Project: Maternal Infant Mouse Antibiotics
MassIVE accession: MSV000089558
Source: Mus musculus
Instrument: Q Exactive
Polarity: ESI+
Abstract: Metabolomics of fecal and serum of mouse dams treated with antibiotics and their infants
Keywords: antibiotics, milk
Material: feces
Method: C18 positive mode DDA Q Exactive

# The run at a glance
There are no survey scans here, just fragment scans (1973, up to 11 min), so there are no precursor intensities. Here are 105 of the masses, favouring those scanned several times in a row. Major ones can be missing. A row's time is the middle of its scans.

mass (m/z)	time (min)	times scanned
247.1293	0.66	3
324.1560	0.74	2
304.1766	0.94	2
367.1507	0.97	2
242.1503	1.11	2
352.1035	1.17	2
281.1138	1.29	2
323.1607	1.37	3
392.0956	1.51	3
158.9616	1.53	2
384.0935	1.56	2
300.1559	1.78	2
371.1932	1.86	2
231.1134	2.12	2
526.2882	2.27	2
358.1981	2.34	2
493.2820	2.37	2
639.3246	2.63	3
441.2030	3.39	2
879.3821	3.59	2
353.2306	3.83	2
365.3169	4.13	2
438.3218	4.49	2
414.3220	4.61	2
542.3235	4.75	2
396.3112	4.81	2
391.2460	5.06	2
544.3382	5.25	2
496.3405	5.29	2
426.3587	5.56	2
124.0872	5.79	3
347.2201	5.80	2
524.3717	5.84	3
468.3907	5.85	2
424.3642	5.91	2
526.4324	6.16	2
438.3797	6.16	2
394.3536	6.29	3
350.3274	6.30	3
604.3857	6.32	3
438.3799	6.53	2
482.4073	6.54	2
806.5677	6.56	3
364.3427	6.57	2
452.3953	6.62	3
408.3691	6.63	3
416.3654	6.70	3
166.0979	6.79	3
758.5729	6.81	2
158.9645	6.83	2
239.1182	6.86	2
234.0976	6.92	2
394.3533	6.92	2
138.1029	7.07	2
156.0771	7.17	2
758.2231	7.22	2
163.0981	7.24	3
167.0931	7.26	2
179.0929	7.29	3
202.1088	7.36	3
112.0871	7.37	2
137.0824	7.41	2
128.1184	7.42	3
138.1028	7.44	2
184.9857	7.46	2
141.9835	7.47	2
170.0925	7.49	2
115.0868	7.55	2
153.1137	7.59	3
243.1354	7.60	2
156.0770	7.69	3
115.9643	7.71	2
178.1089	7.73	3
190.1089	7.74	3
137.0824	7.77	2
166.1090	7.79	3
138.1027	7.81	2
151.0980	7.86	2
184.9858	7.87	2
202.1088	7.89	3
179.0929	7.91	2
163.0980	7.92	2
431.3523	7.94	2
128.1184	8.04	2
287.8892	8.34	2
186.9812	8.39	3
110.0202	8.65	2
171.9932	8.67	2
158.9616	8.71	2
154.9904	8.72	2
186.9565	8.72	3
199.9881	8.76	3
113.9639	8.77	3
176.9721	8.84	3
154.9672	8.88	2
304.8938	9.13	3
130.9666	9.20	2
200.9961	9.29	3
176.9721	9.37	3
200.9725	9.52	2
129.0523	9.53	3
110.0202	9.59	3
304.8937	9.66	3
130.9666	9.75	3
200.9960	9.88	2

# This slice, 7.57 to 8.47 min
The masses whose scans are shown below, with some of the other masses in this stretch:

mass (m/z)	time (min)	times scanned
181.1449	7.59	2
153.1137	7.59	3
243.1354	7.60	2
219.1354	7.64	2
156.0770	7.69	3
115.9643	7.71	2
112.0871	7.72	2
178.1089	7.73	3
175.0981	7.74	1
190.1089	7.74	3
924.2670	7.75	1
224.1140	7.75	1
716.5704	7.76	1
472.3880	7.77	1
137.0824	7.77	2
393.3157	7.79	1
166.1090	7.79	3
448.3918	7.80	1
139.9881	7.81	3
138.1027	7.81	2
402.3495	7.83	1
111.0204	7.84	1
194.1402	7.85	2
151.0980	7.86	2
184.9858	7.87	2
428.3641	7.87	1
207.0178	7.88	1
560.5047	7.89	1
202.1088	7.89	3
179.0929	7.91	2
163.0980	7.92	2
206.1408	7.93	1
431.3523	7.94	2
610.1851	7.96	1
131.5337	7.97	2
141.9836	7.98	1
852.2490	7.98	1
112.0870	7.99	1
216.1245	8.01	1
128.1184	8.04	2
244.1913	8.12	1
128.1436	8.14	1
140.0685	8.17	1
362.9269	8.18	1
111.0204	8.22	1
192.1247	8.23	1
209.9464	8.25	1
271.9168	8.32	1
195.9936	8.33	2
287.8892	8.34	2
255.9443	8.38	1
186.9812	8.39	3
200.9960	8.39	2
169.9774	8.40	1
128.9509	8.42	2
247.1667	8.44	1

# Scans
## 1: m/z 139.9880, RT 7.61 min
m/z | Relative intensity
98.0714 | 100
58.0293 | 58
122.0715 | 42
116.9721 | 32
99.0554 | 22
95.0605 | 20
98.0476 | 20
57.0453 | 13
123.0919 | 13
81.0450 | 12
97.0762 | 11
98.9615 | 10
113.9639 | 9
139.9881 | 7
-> No confident match or formula.

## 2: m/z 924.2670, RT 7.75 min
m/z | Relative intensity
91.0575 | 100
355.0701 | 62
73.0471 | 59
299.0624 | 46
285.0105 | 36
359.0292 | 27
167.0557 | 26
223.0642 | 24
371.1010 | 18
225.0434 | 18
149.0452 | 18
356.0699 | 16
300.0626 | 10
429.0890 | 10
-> Likely siloxane background ion. Estimated probability 0.95.

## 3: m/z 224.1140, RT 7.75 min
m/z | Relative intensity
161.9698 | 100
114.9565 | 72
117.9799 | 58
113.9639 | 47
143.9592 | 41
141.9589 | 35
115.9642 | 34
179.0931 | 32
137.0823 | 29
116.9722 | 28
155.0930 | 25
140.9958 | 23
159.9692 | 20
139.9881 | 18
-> Neutral losses: CH3NO to 179.0931. Small ions: 155.0930 C6H11N4O+, 137.0823 C6H9N4+.

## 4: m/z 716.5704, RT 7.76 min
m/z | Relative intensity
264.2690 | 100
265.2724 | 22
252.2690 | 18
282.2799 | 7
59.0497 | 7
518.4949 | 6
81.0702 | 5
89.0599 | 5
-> Likely the lipid HexCer 34:1;O3 (C40H77NO9, [M+H]+). Estimated probability 0.71.
Annotated peaks: 518.4949: C34H64NO2+ loss of C6H14O7; 282.2799: C18H36NO+; 264.2690: C18H34N+; 252.2690: C17H34N+; 81.0702: C6H9+; 59.0497: C3H7O+

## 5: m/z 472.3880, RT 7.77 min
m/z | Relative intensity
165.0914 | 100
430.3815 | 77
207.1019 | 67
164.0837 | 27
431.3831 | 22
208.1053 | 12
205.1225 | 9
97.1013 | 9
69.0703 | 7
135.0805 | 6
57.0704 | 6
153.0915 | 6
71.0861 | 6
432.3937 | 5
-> Small ions: 165.0914 C10H13O2+, 153.0915 C9H13O2+, 135.0805 C9H11O+, 97.1013 C7H13+, 71.0861 C5H11+, 69.0703 C5H9+, 57.0704 C4H9+.

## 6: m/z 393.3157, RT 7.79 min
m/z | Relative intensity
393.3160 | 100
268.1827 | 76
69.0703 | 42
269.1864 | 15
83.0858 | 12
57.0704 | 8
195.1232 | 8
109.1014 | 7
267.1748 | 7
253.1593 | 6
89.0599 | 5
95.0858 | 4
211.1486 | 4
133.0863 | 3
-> [M+H]+ of C28H40O; best candidate, uncertain: Ergosta-4,6,8(14),22-tetraen-3-one, CC(C)C(C)C=CC(C)C1CCC2=C3C=CC4=CC(=O)CCC4(C)C3CCC21C. Estimated probability 0.67.
Structure candidates for C28H40O [M+H]+, most likely first: Ergosta-4,6,8(14),22-tetraen-3-one, CC(C)C(C)C=CC(C)C1CCC2=C3C=CC4=CC(=O)CCC4(C)C3CCC21C (0.67); something else (0.33)
Annotated peaks: 393.3160: C28H41O+ (precursor); 268.1827: C19H24O+•; 267.1748: C19H23O+ loss of C9H18; 253.1593: C18H21O+ loss of C10H20; 211.1486: C16H19+ loss of C12H22O; 109.1014: C8H13+; 95.0858: C7H11+; 83.0858: C6H11+; 69.0703: C5H9+; 57.0704: C4H9+

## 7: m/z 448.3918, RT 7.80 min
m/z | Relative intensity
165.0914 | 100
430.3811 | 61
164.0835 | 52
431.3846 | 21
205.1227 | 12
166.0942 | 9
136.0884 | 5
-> Neutral losses: H2O to 430.3811. Small ions: 165.0914 C10H13O2+. Tentative formulas, best first: C27H50N3O2+ 0.49.

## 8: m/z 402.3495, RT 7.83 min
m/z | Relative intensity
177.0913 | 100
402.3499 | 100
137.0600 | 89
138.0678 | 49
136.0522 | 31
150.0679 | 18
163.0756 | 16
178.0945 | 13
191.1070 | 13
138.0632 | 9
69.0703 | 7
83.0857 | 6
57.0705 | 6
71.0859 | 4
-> Small ions: 137.0600 C8H9O2+, 83.0857 C6H11+, 69.0703 C5H9+, 57.0705 C4H9+.

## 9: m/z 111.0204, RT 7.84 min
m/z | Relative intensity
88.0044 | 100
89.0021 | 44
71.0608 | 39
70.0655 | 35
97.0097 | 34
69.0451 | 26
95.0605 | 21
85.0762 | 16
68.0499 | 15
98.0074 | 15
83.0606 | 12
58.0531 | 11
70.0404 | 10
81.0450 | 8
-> No annotation.

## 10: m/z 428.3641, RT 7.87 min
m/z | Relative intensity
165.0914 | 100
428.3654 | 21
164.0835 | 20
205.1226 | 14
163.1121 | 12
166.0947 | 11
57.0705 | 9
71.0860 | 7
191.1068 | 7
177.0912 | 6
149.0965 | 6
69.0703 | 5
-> Small ions: 165.0914 C10H13O2+, 163.1121 C11H15O+, 149.0965 C10H13O+, 71.0860 C5H11+, 69.0703 C5H9+, 57.0705 C4H9+. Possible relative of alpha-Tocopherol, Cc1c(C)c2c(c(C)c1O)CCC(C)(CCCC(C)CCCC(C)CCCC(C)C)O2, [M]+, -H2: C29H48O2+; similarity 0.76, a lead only.

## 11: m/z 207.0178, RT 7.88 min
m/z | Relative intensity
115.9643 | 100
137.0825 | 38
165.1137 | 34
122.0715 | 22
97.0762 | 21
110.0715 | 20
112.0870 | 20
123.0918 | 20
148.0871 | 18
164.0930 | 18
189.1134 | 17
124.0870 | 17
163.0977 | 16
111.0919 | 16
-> Unassigned.

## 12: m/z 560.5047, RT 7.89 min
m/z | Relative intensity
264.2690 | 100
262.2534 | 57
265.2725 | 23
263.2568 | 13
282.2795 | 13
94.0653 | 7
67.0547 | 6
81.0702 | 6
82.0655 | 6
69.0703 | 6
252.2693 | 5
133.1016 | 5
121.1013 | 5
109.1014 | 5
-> Ion C36H66NO3+, likely [M+H]+ of C36H65NO3; structure open. Estimated probability 0.89.
Annotated peaks: 282.2795: C18H36NO+; 264.2690: C18H34N+; 262.2534: C18H32N+; 252.2693: C17H34N+; 133.1016: C10H13+; 121.1013: C9H13+; 109.1014: C8H13+; 94.0653: C6H8N+; 82.0655: C5H8N+; 81.0702: C6H9+; 69.0703: C5H9+; 67.0547: C5H7+

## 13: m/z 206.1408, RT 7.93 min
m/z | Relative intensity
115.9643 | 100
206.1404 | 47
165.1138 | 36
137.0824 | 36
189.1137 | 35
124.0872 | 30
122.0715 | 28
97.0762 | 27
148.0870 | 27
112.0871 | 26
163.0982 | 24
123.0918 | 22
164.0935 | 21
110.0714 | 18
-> Ion formula probably C10H16N5+. Estimated probability 0.68.
Annotated peaks: 206.1404: C10H16N5+ (precursor); 189.1137: C10H13N4+ loss of NH3; 165.1138: C8H13N4+ loss of C2H3N; 164.0935: C7H10N5+ loss of C3H6; 163.0982: C8H11N4+ loss of C2H5N; 148.0870: C8H10N3+ loss of C2H6N2; 137.0824: C6H9N4+ loss of C4H7N; 124.0872: C6H10N3+ loss of C4H6N2; 123.0918: C7H11N2+ loss of C3H5N3; 122.0715: C6H8N3+ loss of C4H8N2; 112.0871: C5H10N3+ loss of C5H6N2; 110.0714: C5H8N3+ loss of C5H8N2; 97.0762: C5H9N2+ loss of C5H7N3

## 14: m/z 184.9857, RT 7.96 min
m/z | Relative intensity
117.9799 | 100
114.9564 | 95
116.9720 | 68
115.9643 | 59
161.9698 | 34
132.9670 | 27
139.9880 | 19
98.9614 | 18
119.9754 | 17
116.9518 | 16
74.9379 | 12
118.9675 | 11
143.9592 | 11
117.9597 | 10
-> Likely inorganic or metal-containing ion. Estimated probability 0.80.

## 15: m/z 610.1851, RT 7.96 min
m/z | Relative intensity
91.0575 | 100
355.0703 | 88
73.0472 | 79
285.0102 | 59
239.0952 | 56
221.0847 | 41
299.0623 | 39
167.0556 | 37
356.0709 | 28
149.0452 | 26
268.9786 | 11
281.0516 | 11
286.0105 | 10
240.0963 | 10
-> Small ions: 149.0452 C5H9O5+.

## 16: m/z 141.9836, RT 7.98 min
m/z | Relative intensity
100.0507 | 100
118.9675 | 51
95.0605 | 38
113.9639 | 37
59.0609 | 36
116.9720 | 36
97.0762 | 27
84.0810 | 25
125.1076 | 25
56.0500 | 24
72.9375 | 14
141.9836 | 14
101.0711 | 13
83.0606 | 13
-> Unknown.

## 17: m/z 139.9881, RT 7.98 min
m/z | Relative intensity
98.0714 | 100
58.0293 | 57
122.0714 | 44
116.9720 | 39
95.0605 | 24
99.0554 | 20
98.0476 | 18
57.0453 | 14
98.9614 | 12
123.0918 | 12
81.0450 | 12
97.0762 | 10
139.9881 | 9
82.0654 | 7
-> Likely inorganic or metal-containing ion. A better scan would help confirm this. Estimated probability 0.78.

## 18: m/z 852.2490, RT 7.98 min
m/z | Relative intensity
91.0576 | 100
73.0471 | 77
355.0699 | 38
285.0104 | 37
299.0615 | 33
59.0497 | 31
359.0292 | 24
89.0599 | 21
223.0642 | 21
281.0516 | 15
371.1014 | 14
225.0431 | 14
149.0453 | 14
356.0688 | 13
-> Small ions: 89.0599 C4H9O2+, 59.0497 C3H7O+. Often a marker: 89.0599 (polyethylene glycol unit); isomers are possible.

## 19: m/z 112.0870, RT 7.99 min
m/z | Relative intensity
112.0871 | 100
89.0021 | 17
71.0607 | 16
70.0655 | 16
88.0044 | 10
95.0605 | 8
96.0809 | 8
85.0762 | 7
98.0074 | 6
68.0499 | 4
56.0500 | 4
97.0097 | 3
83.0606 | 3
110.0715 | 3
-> Ion formula C5H10N3+; adduct and structure open. Estimated probability 1.00.
Annotated peaks: 112.0871: C5H10N3+ (precursor); 95.0605: C5H7N2+ loss of NH3; 85.0762: C4H9N2+ loss of HCN; 83.0606: C4H7N2+ loss of CH3N; 71.0607: C3H7N2+ loss of C2H3N; 70.0655: C4H8N+ loss of CH2N2; 68.0499: C4H6N+ loss of CH4N2; 56.0500: C3H6N+ loss of C2H4N2

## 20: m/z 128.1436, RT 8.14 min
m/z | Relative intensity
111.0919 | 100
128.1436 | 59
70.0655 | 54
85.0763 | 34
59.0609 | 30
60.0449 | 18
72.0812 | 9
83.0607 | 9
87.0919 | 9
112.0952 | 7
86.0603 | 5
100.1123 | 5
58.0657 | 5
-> Ion C8H18N+, likely [M+H]+ of C8H17N; structure open. Some main peaks are unassigned, so the spectrum may be mixed.

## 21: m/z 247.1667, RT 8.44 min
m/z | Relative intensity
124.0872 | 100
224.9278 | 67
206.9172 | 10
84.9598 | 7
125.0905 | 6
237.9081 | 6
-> Ion formula probably C12H19N6+. A better scan would help confirm this. Estimated probability 0.87.
Annotated peaks: 124.0872: C6H10N3+ loss of C6H9N3

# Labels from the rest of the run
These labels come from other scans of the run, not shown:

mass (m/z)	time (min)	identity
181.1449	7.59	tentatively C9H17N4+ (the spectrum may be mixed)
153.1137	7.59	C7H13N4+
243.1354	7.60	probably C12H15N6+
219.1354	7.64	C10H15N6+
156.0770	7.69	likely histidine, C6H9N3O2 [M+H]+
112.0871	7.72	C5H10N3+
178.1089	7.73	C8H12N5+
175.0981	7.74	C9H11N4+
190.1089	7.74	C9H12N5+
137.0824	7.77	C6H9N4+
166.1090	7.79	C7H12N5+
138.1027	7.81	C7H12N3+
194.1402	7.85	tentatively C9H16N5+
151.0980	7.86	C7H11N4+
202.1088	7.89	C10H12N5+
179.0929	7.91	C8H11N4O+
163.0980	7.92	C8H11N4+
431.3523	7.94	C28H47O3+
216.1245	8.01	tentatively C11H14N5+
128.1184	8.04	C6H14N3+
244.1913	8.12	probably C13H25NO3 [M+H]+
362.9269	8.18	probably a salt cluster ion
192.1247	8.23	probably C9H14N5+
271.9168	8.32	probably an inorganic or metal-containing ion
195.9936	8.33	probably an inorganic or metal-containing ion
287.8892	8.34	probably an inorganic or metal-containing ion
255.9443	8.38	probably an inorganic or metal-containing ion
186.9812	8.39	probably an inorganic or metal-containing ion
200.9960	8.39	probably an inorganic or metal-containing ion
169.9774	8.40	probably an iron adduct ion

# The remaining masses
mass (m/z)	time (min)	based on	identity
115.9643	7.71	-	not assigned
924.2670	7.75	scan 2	probably a siloxane background ion
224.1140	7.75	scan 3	not assigned
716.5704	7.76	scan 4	likely HexCer 34:1;O3, C40H77NO9 [M+H]+
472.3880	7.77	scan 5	not assigned
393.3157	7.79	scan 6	tentatively Ergosta-4,6,8(14),22-tetraen-3-one, C28H40O [M+H]+
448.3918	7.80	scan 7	not assigned
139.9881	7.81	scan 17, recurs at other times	probably an inorganic or metal-containing ion (perhaps background, or a peak's tail)
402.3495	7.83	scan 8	not assigned
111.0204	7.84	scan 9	not assigned
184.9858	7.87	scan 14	probably an inorganic or metal-containing ion
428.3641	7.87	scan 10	not assigned
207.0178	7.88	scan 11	not assigned
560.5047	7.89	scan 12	probably C36H65NO3 [M+H]+
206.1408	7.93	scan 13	tentatively C10H16N5+
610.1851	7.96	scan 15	not assigned
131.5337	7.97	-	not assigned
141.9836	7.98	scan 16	not assigned
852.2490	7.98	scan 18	not assigned
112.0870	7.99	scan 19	C5H10N3+
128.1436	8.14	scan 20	probably C8H17N [M+H]+ (the spectrum may be mixed)
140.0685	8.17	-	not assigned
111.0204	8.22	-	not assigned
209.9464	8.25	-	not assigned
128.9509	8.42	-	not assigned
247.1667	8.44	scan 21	tentatively C12H19N6+